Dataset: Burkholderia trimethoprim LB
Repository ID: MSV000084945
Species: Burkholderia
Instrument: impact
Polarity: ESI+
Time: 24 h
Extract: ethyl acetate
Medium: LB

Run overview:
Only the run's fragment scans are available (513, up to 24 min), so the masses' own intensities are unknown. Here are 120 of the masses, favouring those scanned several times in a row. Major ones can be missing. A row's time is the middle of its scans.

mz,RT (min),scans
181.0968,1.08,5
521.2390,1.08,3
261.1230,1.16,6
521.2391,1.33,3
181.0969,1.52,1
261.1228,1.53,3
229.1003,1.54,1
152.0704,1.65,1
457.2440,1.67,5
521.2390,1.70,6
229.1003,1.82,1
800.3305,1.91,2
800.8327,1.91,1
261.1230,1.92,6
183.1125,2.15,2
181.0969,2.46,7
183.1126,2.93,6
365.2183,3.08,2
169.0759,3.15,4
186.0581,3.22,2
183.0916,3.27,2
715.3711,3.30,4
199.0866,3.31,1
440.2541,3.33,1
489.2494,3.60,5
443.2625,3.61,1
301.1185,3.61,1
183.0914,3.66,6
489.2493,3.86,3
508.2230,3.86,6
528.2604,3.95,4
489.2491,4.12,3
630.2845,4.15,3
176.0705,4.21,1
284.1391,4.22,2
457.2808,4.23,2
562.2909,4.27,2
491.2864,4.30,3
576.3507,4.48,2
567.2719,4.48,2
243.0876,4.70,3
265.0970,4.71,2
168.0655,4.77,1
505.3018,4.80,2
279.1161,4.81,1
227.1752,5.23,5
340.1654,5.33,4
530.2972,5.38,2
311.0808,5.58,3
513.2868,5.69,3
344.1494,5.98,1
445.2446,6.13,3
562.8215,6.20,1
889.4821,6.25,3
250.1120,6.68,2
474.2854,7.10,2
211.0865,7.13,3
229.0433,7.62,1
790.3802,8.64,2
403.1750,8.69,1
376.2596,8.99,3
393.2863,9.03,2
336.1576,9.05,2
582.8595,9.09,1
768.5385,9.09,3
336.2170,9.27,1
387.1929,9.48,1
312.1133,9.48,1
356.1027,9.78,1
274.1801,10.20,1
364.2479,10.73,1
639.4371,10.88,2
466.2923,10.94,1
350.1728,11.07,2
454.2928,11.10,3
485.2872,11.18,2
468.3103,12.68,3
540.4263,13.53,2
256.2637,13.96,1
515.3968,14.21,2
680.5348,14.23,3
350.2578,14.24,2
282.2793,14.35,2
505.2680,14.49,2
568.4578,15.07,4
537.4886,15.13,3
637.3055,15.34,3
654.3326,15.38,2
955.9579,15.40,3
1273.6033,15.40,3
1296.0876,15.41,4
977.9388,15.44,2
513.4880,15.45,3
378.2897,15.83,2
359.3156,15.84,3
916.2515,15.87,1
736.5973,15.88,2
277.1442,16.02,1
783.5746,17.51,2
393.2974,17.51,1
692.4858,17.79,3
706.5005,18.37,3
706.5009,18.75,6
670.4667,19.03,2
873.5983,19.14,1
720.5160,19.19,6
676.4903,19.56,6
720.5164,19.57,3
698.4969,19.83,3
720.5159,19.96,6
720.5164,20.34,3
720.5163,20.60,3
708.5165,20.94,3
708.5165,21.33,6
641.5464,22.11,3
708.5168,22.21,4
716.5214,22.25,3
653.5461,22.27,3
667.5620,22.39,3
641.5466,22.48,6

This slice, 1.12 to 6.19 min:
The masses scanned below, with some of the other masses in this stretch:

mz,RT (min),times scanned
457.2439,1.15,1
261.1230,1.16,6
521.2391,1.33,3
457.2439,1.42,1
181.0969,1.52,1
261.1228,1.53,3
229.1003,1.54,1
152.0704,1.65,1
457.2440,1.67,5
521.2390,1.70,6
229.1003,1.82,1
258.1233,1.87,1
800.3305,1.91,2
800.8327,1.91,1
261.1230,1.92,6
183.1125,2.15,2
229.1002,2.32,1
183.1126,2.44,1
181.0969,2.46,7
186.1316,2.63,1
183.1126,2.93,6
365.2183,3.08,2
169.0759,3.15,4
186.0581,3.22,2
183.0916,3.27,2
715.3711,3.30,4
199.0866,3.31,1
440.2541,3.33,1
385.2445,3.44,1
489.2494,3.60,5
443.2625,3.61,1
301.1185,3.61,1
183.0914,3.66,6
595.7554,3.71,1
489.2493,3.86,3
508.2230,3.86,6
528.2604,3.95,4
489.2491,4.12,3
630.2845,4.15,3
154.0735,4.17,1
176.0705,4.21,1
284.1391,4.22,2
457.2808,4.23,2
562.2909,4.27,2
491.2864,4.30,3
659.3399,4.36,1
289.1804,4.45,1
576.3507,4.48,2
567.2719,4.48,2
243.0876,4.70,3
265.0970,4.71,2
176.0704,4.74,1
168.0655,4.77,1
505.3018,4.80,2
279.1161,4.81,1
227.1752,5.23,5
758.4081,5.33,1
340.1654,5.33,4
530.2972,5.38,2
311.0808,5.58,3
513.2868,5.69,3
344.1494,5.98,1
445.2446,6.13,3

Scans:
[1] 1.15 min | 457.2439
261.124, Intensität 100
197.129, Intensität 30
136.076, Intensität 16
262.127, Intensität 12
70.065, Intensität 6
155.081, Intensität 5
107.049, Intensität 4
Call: Tentatively Mabetailiamide, CC(C)C1NC(=O)C2CCCN2C(=O)C(Cc2ccc(O)cc2)NC(=O)C2CCCN2C1=O or a related isomer (C24H32N4O5, [M+H]+). Estimated probability 0.60. Likely class: Carboxylic acids and derivatives.
Peak formulas, by exact mass: m/z 70.065 C4H8N+; m/z 107.049 C7H7O+; m/z 136.076 C8H10NO+; m/z 155.081 C7H11N2O2+; m/z 197.129 C10H17N2O2+; m/z 261.124 C14H17N2O3+ (C10H16N2O2 lost)

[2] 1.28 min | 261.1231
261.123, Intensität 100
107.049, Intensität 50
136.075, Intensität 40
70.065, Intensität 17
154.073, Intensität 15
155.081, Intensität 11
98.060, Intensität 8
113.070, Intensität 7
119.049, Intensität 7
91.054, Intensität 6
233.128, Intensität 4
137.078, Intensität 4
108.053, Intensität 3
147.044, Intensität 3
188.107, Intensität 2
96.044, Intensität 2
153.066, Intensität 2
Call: [M+H]+, C14H16N2O3, c1cc(O)ccc1CC1N=C(O)C2CCCN2C1=O, cyclo(tyrosyl-prolyl) [level 2]. Compound class: Carboxylic acids and derivatives.
Peak formulas, by exact mass: m/z 70.065 C4H8N+ pyrrolinium (proline/pyrrolidine immonium); m/z 91.054 C7H7+ benzyl/tropylium; m/z 98.060 C5H8NO+ (C9H9NO2 lost); m/z 107.049 C7H7O+ hydroxybenzyl; m/z 113.070 C5H9N2O+ (C9H8O2 lost); m/z 119.049 C8H7O+ (C6H10N2O2 lost); m/z 136.075 C8H10NO+ tyrosine immonium; m/z 147.044 C9H7O2+ (C5H10N2O lost); m/z 153.066 C7H9N2O2+ from *C1N=C(O)C2CCCN2C1=O; m/z 154.073 C7H10N2O2+•; m/z 155.081 C7H11N2O2+ from *C1N=C(O)C2CCCN2C1=O; m/z 188.107 C12H14NO+ (C2H3NO2 lost); m/z 233.128 C13H17N2O2+ (CO lost)

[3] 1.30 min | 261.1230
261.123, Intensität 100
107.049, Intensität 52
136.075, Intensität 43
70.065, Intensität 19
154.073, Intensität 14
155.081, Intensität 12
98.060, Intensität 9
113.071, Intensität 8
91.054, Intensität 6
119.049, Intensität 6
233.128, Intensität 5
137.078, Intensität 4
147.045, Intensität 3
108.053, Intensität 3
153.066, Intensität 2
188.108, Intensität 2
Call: C14H16N2O3, seen as [M+H]+. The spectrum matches cyclo(tyrosyl-prolyl), O=C1C(Cc2ccc(O)cc2)N=C(O)C2CCCN12 (MSI level 2). Belongs to Organic acids and derivatives > Carboxylic acids and derivatives.
Peak formulas, by exact mass: m/z 70.065 C4H8N+ pyrrolinium (proline/pyrrolidine immonium); m/z 91.054 C7H7+ benzyl/tropylium; m/z 98.060 C5H8NO+ (C9H9NO2 lost); m/z 107.049 C7H7O+ hydroxybenzyl; m/z 113.071 C5H9N2O+ (C9H8O2 lost); m/z 119.049 C8H7O+ (C6H10N2O2 lost); m/z 136.075 C8H10NO+ tyrosine immonium; m/z 147.045 C9H7O2+ (C5H10N2O lost); m/z 153.066 C7H9N2O2+ from *C1N=C(O)C2CCCN2C1=O; m/z 154.073 C7H10N2O2+•; m/z 155.081 C7H11N2O2+ from *C1N=C(O)C2CCCN2C1=O; m/z 188.108 C12H14NO+ (C2H3NO2 lost); m/z 233.128 C13H17N2O2+ (CO lost)

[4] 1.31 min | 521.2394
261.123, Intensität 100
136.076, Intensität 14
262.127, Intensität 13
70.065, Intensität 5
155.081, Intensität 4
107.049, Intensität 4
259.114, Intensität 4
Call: Composition C28H33N4O6+; not identified further. Estimated probability 1.00. Likely class: Carboxylic acids and derivatives.
Peak formulas, by exact mass: m/z 70.065 C4H8N+; m/z 107.049 C7H7O+; m/z 136.076 C8H10NO+; m/z 155.081 C7H11N2O2+; m/z 261.123 C14H17N2O3+

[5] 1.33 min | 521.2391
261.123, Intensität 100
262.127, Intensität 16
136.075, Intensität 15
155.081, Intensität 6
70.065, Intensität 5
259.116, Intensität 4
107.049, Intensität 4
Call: Composition C28H33N4O6+; not identified further. Estimated probability 1.00. Likely class: Carboxylic acids and derivatives.
Peak formulas, by exact mass: m/z 70.065 C4H8N+; m/z 107.049 C7H7O+; m/z 136.075 C8H10NO+; m/z 155.081 C7H11N2O2+; m/z 261.123 C14H17N2O3+

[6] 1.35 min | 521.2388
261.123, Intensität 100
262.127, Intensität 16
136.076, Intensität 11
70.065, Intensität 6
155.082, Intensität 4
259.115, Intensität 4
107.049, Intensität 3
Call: Composition C28H33N4O6+; not identified further. Estimated probability 1.00. Likely class: Carboxylic acids and derivatives.
Peak formulas, by exact mass: m/z 70.065 C4H8N+; m/z 136.076 C8H10NO+; m/z 155.082 C7H11N2O2+; m/z 261.123 C14H17N2O3+

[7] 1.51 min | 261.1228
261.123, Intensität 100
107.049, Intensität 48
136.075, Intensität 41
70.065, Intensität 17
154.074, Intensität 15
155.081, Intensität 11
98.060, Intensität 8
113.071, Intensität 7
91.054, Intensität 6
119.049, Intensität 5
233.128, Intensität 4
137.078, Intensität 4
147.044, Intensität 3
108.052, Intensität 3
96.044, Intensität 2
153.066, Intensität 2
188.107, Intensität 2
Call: Putatively cyclo(tyrosyl-prolyl) (C14H16N2O3, [M+H]+): O=C1C(Cc2ccc(O)cc2)N=C(O)C2CCCN12. Compound class: Organic acids and derivatives / Carboxylic acids and derivatives.
Peak formulas, by exact mass: m/z 70.065 C4H8N+ pyrrolinium (proline/pyrrolidine immonium); m/z 91.054 C7H7+ benzyl/tropylium; m/z 98.060 C5H8NO+ (C9H9NO2 lost); m/z 107.049 C7H7O+ hydroxybenzyl; m/z 113.071 C5H9N2O+ (C9H8O2 lost); m/z 119.049 C8H7O+ (C6H10N2O2 lost); m/z 136.075 C8H10NO+ tyrosine immonium; m/z 147.044 C9H7O2+ (C5H10N2O lost); m/z 153.066 C7H9N2O2+ from *C1N=C(O)C2CCCN2C1=O; m/z 154.074 C7H10N2O2+•; m/z 155.081 C7H11N2O2+ from *C1N=C(O)C2CCCN2C1=O; m/z 188.107 C12H14NO+ (C2H3NO2 lost); m/z 233.128 C13H17N2O2+ (CO lost); m/z 261.123 C14H17N2O3+ precursor

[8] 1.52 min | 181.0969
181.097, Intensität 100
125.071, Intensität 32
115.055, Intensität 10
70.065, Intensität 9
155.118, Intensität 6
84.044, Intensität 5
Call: Composition C9H13N2O2+; not identified further. May be an in-source fragment. Estimated probability 0.97.
Peak formulas, by exact mass: m/z 70.065 C4H8N+ (C5H5NO2 lost); m/z 84.044 C4H6NO+ (C5H7NO lost); m/z 125.071 C6H9N2O+ (C3H4O lost); m/z 181.097 C9H13N2O2+ precursor

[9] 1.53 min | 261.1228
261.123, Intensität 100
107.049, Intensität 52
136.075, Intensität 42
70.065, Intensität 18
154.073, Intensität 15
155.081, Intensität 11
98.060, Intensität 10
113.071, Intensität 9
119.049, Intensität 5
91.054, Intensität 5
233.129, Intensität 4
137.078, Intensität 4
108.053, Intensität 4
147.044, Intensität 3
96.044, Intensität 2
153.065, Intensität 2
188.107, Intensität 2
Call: [M+H]+ of cyclo(tyrosyl-prolyl) (C14H16N2O3); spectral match. O=C1C(Cc2ccc(O)cc2)N=C(O)C2CCCN12. Class: Organic acids and derivatives / Carboxylic acids and derivatives.
Peak formulas, by exact mass: m/z 70.065 C4H8N+ pyrrolinium (proline/pyrrolidine immonium); m/z 91.054 C7H7+ benzyl/tropylium; m/z 98.060 C5H8NO+ (C9H9NO2 lost); m/z 107.049 C7H7O+ hydroxybenzyl; m/z 113.071 C5H9N2O+ (C9H8O2 lost); m/z 119.049 C8H7O+ (C6H10N2O2 lost); m/z 136.075 C8H10NO+ tyrosine immonium; m/z 147.044 C9H7O2+ (C5H10N2O lost); m/z 153.065 C7H9N2O2+ from *C1N=C(O)C2CCCN2C1=O; m/z 154.073 C7H10N2O2+•; m/z 155.081 C7H11N2O2+ from *C1N=C(O)C2CCCN2C1=O; m/z 188.107 C12H14NO+ (C2H3NO2 lost); m/z 233.129 C13H17N2O2+ (CO lost); m/z 261.123 C14H17N2O3+ precursor

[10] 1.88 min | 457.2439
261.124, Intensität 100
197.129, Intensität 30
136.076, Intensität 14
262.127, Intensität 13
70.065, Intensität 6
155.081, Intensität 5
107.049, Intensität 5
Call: Tentatively Mabetailiamide, CC(C)C1NC(=O)C2CCCN2C(=O)C(Cc2ccc(O)cc2)NC(=O)C2CCCN2C1=O or a related isomer (C24H32N4O5, [M+H]+). Estimated probability 0.60. Likely class: Carboxylic acids and derivatives.
Peak formulas, by exact mass: m/z 70.065 C4H8N+; m/z 107.049 C7H7O+; m/z 136.076 C8H10NO+; m/z 155.081 C7H11N2O2+; m/z 197.129 C10H17N2O2+; m/z 261.124 C14H17N2O3+ (C10H16N2O2 lost)

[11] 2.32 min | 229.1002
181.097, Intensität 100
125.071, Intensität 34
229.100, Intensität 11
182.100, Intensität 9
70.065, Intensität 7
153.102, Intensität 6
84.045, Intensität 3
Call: Tentatively cyclo(methionylpropyl), CSCCC1NC(=O)C2CCCN2C1=O or a related isomer (C10H16N2O2S, [M+H]+). Estimated probability 0.60.
Peak formulas, by exact mass: m/z 70.065 C4H8N+ (C6H9NO2S lost); m/z 125.071 C6H9N2O+ (C4H8OS lost); m/z 153.102 C8H13N2O+ (C2H4OS lost); m/z 181.097 C9H13N2O2+ (CH4S lost); m/z 229.100 C10H17N2O2S+ precursor

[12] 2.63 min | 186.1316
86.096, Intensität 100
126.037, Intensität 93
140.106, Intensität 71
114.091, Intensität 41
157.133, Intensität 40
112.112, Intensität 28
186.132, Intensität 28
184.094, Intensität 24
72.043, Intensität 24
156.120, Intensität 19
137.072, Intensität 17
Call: Ion C9H17N2O2+, likely [M+H]+ of C9H16N2O2; structure open. The selected precursor is its M+1 isotope peak. Estimated probability 0.73.

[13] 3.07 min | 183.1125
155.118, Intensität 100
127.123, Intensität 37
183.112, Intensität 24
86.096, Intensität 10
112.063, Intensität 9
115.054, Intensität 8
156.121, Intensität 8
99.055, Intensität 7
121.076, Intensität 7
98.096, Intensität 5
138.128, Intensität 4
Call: Ion C9H15N2O2+, likely [M+H]+ of C9H14N2O2; structure open. Estimated probability 0.78.
Peak formulas, by exact mass: m/z 86.096 C5H12N+ (C4H3NO2 lost); m/z 98.096 C6H12N+ (C3H3NO2 lost); m/z 99.055 C4H7N2O+ (C5H8O lost); m/z 121.076 C7H9N2+ (C2H6O2 lost); m/z 127.123 C7H15N2+ (C2O2 lost); m/z 155.118 C8H15N2O+ (CO lost); m/z 183.112 C9H15N2O2+ precursor
Chance of each structure for C9H14N2O2 [M+H]+: Cyclo(dehydroala-Leu), C=C1NC(=O)C(CC(C)C)NC1=O 25%; Brevibactin B, CC=C1NC(=O)C(C(C)C)NC1=O 4%; something else 71%

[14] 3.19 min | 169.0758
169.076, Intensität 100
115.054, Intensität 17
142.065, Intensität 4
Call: Tentatively Norharman, c1ccc2c(c1)[nH]c1cnccc12 (C11H8N2, [M+H]+). Estimated probability 0.54. Likely class: Indoles and derivatives.
Peak formulas, by exact mass: m/z 115.054 C9H7+ (C2H2N2 lost); m/z 142.065 C10H8N+ (HCN lost); m/z 169.076 C11H9N2+ precursor
Chance of each structure for C11H8N2 [M+H]+: Norharman, c1ccc2c(c1)[nH]c1cnccc12 54%; 5-Carboline, c1ccc2c(c1)[nH]c1ccncc12 4%; something else 42%

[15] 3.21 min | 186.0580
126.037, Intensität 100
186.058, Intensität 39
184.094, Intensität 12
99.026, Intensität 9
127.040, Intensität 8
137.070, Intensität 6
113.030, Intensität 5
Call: Likely CC(=O)OCCc1scnc1C (C8H11NO2S, [M+H]+). Estimated probability 0.78.
Peak formulas, by exact mass: m/z 99.026 C5H7S+ (C3H5NO2 lost); m/z 126.037 C6H8NS+ from *CCc1scnc1C; m/z 186.058 C8H12NO2S+ precursor
Chance of each structure for C8H11NO2S [M+H]+: CC(=O)OCCc1scnc1C 78%; something else 22%

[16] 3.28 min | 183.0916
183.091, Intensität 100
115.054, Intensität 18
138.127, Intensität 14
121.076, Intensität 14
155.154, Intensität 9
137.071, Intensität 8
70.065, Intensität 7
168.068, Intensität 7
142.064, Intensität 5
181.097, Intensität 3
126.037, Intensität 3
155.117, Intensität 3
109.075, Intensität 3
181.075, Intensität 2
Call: Likely Harman, Cc1nccc2c1[nH]c1ccccc12 (C12H10N2, [M+H]+).

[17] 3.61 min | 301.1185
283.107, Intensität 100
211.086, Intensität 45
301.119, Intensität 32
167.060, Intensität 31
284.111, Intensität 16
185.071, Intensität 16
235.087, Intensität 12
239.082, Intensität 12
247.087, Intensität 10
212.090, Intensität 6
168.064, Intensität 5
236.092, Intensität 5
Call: Tentatively 3,4,5-trihydroxy-1-(9H-pyrido[3,4-b]indol-1-yl)pentan-1-one, O=C(CC(O)C(O)CO)c1nccc2c1[nH]c1ccccc12 (C16H16N2O4, [M+H]+). Estimated probability 0.56. Likely class: Harmala alkaloids.
Peak formulas, by exact mass: m/z 167.060 C11H7N2+ (C5H10O4 lost); m/z 185.071 C11H9N2O+ (C5H8O3 lost); m/z 211.086 C13H11N2O+ (C3H6O3 lost); m/z 235.087 C15H11N2O+; m/z 239.082 C14H11N2O2+ (C2H6O2 lost); m/z 247.087 C16H11N2O+ (3 H2O lost); m/z 283.107 C16H15N2O3+ (H2O lost); m/z 301.119 C16H17N2O4+ precursor
Chance of each structure for C16H16N2O4 [M+H]+: 3,4,5-trihydroxy-1-(9H-pyrido[3,4-b]indol-1-yl)pentan-1-one, O=C(CC(O)C(O)CO)c1nccc2c1[nH]c1ccccc12 56%; something else 44%

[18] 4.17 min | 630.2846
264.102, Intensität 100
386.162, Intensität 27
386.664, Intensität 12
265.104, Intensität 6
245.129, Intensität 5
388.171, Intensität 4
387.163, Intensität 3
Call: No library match. Ranked ion formulas (unconfirmed): C32H44N3O8S+, score 0.12.

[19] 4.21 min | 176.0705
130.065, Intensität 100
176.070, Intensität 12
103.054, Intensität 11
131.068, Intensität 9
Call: Likely Indole-3-acetic acid, O=C(O)Cc1c[nH]c2ccccc12 (C10H9NO2, [M+H]+). Estimated probability 0.71. Likely class: Indoles and derivatives.
Peak formulas, by exact mass: m/z 103.054 C8H7+ (C2H3NO2 lost); m/z 130.065 C9H8N+ indolylmethyl (quinolinium); m/z 176.070 C10H10NO2+ precursor
Chance of each structure for C10H9NO2 [M+H]+: Indole-3-acetic acid, O=C(O)Cc1c[nH]c2ccccc12 71%; something else 29%

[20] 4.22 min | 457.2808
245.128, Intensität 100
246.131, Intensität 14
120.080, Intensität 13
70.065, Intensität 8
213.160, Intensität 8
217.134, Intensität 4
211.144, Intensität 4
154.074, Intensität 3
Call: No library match. Ranked ion formulas (unconfirmed): C25H37N4O4+, score 0.30. Small ions: 120.080 C8H10N+, 70.065 C4H8N+.

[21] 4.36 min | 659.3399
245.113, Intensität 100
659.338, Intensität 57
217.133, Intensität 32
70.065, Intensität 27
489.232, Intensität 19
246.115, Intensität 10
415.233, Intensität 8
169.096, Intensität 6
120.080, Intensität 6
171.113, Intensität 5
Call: Likely CC(NC(=O)C(N)C(C)C)C(=O)N1CCCC1C(=O)NC(Cc1ccccc1)C(=O)N1CCCC1C(=O)NC(CCC(=O)O)C(=O)O or a close isomer (C32H46N6O9, [M+H]+). Estimated probability 0.72. Likely class: Carboxylic acids and derivatives.
Peak formulas, by exact mass: m/z 70.065 C4H8N+; m/z 120.080 C8H10N+; m/z 169.096 C8H13N2O2+; m/z 171.113 C8H15N2O2+; m/z 217.133 C13H17N2O+; m/z 245.113 C10H17N2O5+; m/z 489.232 C24H33N4O7+ (C8H14N2O2 lost); m/z 659.338 C32H47N6O9+ precursor

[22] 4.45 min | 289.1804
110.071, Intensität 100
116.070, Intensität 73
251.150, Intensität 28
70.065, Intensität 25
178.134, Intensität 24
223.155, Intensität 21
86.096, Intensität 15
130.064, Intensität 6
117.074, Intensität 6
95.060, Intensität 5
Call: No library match. Formula: undetermined. Small ions: 110.071 C5H8N3+, 86.096 C5H12N+, 70.065 C4H8N+.

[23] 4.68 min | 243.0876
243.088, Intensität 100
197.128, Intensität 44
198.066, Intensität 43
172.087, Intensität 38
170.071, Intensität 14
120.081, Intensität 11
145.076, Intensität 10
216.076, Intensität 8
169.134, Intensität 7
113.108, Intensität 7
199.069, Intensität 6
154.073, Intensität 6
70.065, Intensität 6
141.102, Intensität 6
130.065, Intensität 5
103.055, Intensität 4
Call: C12H10N4O2, seen as [M+H]+; assigned to lumichrome, Cc1cc2nc3[nH]c(=O)[nH]c(=O)c3nc2cc1C. Estimated probability 0.96. Likely class: Pteridines and derivatives.
Peak formulas, by exact mass: m/z 103.055 C8H7+ (C4H4N4O2 lost); m/z 130.065 C9H8N+ (C3H3N3O2 lost); m/z 145.076 C9H9N2+ (C3H2N2O2 lost); m/z 170.071 C10H8N3+ (C2H3NO2 lost); m/z 172.087 C10H10N3+ (C2HNO2 lost); m/z 198.066 C11H8N3O+ (CH3NO lost); m/z 216.076 C11H10N3O2+ (HCN lost); m/z 243.088 C12H11N4O2+ precursor
Chance of each structure for C12H10N4O2 [M+H]+: lumichrome, Cc1cc2nc3[nH]c(=O)[nH]c(=O)c3nc2cc1C 96%; something else 4%

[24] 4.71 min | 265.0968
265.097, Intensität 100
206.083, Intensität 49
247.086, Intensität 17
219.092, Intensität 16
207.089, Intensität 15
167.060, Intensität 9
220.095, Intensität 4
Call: Likely Perlolyrine, OCc1ccc(-c2nccc3c2[nH]c2ccccc23)o1 (C16H12N2O2, [M+H]+). Estimated probability 0.73.
Peak formulas, by exact mass: m/z 167.060 C11H7N2+ from *c1nccc2c1[nH]c1ccccc12; m/z 206.083 C14H10N2+•; m/z 219.092 C15H11N2+ (CH2O2 lost); m/z 247.086 C16H11N2O+ (H2O lost); m/z 265.097 C16H13N2O2+ precursor
Chance of each structure for C16H12N2O2 [M+H]+: Perlolyrine, OCc1ccc(-c2nccc3c2[nH]c2ccccc23)o1 73%; something else 27%

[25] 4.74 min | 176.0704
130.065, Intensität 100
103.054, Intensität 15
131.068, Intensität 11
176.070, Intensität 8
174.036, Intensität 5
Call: Likely Indole-3-acetic acid, O=C(O)Cc1c[nH]c2ccccc12 (C10H9NO2, [M+H]+). Estimated probability 0.71. Likely class: Indoles and derivatives.
Peak formulas, by exact mass: m/z 103.054 C8H7+ (C2H3NO2 lost); m/z 130.065 C9H8N+ indolylmethyl (quinolinium); m/z 176.070 C10H10NO2+ precursor
Chance of each structure for C10H9NO2 [M+H]+: Indole-3-acetic acid, O=C(O)Cc1c[nH]c2ccccc12 71%; something else 29%

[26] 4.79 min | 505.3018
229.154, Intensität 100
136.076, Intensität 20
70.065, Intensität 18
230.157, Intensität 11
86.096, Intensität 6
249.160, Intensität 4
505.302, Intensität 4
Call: Tentatively CCC(C)C(NC(=O)C1CCCN1C(=O)C(NC(=O)C(N)Cc1ccc(O)cc1)C(C)CC)C(=O)O or a related isomer (C26H40N4O6, [M+H]+). Estimated probability 0.53.
Peak formulas, by exact mass: m/z 70.065 C4H8N+; m/z 86.096 C5H12N+; m/z 136.076 C8H10NO+; m/z 229.154 C11H21N2O3+; m/z 249.160 C14H21N2O2+; m/z 505.302 C26H41N4O6+ precursor

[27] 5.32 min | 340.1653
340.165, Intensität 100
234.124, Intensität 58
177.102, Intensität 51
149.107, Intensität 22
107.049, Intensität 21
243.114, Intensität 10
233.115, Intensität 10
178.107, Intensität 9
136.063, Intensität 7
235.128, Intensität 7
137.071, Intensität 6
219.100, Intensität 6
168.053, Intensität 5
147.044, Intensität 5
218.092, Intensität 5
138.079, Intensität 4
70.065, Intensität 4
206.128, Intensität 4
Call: Ion formula probably C19H22N3O3+. This scan alone may not settle the call. Estimated probability 0.75.
Peak formulas, by exact mass: m/z 70.065 C4H8N+; m/z 107.049 C7H7O+; m/z 136.063 C7H8N2O+•; m/z 137.071 C7H9N2O+; m/z 147.044 C9H7O2+ (C10H15N3O lost); m/z 149.107 C9H13N2+ (C10H9NO3 lost); m/z 177.102 C10H13N2O+ (C9H9NO2 lost); m/z 206.128 C11H16N3O+ (C8H6O2 lost); m/z 218.092 C11H12N3O2+ (C8H10O lost); m/z 219.100 C11H13N3O2+•; m/z 233.115 C12H15N3O2+•; m/z 234.124 C12H16N3O2+ (C7H6O lost); m/z 340.165 C19H22N3O3+ precursor

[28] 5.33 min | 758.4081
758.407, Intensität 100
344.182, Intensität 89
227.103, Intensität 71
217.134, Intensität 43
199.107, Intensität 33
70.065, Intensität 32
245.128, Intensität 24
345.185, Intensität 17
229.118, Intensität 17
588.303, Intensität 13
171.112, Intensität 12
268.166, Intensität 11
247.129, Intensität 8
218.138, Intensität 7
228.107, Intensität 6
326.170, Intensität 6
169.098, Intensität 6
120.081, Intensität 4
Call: Ion C37H56N7O10+, likely [M+H]+ of C37H55N7O10; structure open. Estimated probability 0.84. Likely class: Carboxylic acids and derivatives.
Peak formulas, by exact mass: m/z 70.065 C4H8N+; m/z 120.081 C8H10N+; m/z 169.098 C8H13N2O2+; m/z 171.112 C8H15N2O2+; m/z 199.107 C9H15N2O3+; m/z 217.134 C13H17N2O+; m/z 229.118 C10H17N2O4+; m/z 245.128 C14H17N2O2+; m/z 268.166 C13H22N3O3+; m/z 326.170 C15H24N3O5+; m/z 588.303 C29H42N5O8+ (C8H14N2O2 lost); m/z 758.407 C37H56N7O10+ precursor
Chance of each structure for C37H55N7O10 [M+H]+: CC(NC(=O)C(N)C(C)C)C(=O)N1CCCC1C(=O)NC(Cc1ccccc1)C(=O)N1CCCC1C(=O)NC(CCC(=O)O)C(=O)NC(C(=O)O)C(C)C (in silico) 22%; something else 78%

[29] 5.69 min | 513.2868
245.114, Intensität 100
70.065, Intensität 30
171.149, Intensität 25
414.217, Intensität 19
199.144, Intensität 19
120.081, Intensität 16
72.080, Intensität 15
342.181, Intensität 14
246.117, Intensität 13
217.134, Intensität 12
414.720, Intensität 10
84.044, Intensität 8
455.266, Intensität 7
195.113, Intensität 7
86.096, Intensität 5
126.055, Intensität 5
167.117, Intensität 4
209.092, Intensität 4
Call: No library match. Formula: undetermined. Small ions: 171.149 C9H19N2O+, 120.081 C8H10N+, 84.044 C4H6NO+, 72.080 C4H10N+, 70.065 C4H8N+.

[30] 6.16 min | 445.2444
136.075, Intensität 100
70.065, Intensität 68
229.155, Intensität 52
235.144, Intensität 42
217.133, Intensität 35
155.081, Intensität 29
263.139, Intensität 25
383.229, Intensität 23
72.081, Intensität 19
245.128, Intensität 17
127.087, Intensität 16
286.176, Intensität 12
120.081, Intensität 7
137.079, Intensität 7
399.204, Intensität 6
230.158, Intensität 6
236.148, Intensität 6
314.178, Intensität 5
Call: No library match. Ranked ion formulas (unconfirmed): C23H33N4O5+, score 0.36. Small ions: 155.081 C7H11N2O2+, 136.075 C8H10NO+, 127.087 C6H11N2O+, 120.081 C8H10N+, 72.081 C4H10N+, 70.065 C4H8N+.

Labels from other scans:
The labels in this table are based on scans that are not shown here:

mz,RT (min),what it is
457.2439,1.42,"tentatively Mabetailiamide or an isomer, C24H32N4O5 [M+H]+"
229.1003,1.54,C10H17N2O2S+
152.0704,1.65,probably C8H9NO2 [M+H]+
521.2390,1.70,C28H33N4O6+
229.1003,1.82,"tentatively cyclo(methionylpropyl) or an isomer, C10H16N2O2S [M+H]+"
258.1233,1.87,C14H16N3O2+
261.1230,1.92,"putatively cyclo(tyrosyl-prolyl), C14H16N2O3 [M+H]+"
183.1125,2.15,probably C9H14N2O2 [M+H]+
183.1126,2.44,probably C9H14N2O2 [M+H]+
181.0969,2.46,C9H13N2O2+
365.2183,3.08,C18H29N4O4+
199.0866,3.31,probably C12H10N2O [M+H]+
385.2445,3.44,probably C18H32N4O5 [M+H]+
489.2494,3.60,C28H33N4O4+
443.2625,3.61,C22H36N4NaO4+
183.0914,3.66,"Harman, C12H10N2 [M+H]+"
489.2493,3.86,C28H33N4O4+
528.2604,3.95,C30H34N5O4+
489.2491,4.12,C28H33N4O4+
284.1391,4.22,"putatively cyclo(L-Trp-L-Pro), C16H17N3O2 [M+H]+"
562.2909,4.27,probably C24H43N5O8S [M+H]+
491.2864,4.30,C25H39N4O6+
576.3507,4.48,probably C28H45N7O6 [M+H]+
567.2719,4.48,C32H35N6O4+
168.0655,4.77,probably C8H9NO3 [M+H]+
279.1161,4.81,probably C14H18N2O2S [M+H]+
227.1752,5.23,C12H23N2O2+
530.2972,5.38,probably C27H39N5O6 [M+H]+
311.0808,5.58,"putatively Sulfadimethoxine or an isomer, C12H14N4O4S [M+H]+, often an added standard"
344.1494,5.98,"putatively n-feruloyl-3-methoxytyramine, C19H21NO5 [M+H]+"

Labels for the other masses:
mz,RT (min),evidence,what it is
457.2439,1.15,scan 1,"tentatively Mabetailiamide or an isomer, C24H32N4O5 [M+H]+"
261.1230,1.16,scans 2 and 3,"putatively cyclo(tyrosyl-prolyl), C14H16N2O3 [M+H]+"
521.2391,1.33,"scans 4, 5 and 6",C28H33N4O6+
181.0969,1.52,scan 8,C9H13N2O2+
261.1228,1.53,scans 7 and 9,"putatively cyclo(tyrosyl-prolyl), C14H16N2O3 [M+H]+"
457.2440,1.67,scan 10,"tentatively Mabetailiamide or an isomer, C24H32N4O5 [M+H]+"
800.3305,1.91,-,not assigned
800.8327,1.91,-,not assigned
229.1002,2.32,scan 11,"tentatively cyclo(methionylpropyl) or an isomer, C10H16N2O2S [M+H]+"
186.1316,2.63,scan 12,perhaps an isotope peak of C9H17N2O2+
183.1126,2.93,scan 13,probably C9H14N2O2 [M+H]+
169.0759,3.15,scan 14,"tentatively Norharman, C11H8N2 [M+H]+"
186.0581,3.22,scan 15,"likely CC(=O)OCCc1scnc1C, C8H11NO2S [M+H]+"
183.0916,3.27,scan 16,"likely Harman, C12H10N2 [M+H]+"
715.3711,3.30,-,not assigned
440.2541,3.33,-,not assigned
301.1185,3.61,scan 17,"tentatively 3,4,5-trihydroxy-1-(9H-pyrido[3,4-b]indol-1-yl)pentan-1-one, C16H16N2O4 [M+H]+"
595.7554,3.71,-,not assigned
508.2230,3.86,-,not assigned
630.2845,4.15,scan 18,not assigned
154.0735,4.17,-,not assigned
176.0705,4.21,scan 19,"likely Indole-3-acetic acid, C10H9NO2 [M+H]+"
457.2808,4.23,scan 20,not assigned
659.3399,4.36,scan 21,"likely CC(NC(=O)C(N)C(C)C)C(=O)N1CCCC1C(=O)NC(Cc1ccccc1)C(=O)N1CCCC1C(=O)NC(CCC(=O)O)C(=O)O or an isomer, C32H46N6O9 [M+H]+"
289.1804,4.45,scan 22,not assigned
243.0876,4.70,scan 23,"lumichrome, C12H10N4O2 [M+H]+"
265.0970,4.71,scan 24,"likely Perlolyrine, C16H12N2O2 [M+H]+"
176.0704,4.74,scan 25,"likely Indole-3-acetic acid, C10H9NO2 [M+H]+"
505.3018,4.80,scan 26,"tentatively CCC(C)C(NC(=O)C1CCCN1C(=O)C(NC(=O)C(N)Cc1ccc(O)cc1)C(C)CC)C(=O)O or an isomer, C26H40N4O6 [M+H]+"
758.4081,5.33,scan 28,probably C37H55N7O10 [M+H]+
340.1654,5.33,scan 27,tentatively C19H22N3O3+
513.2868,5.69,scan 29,not assigned
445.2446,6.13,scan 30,not assigned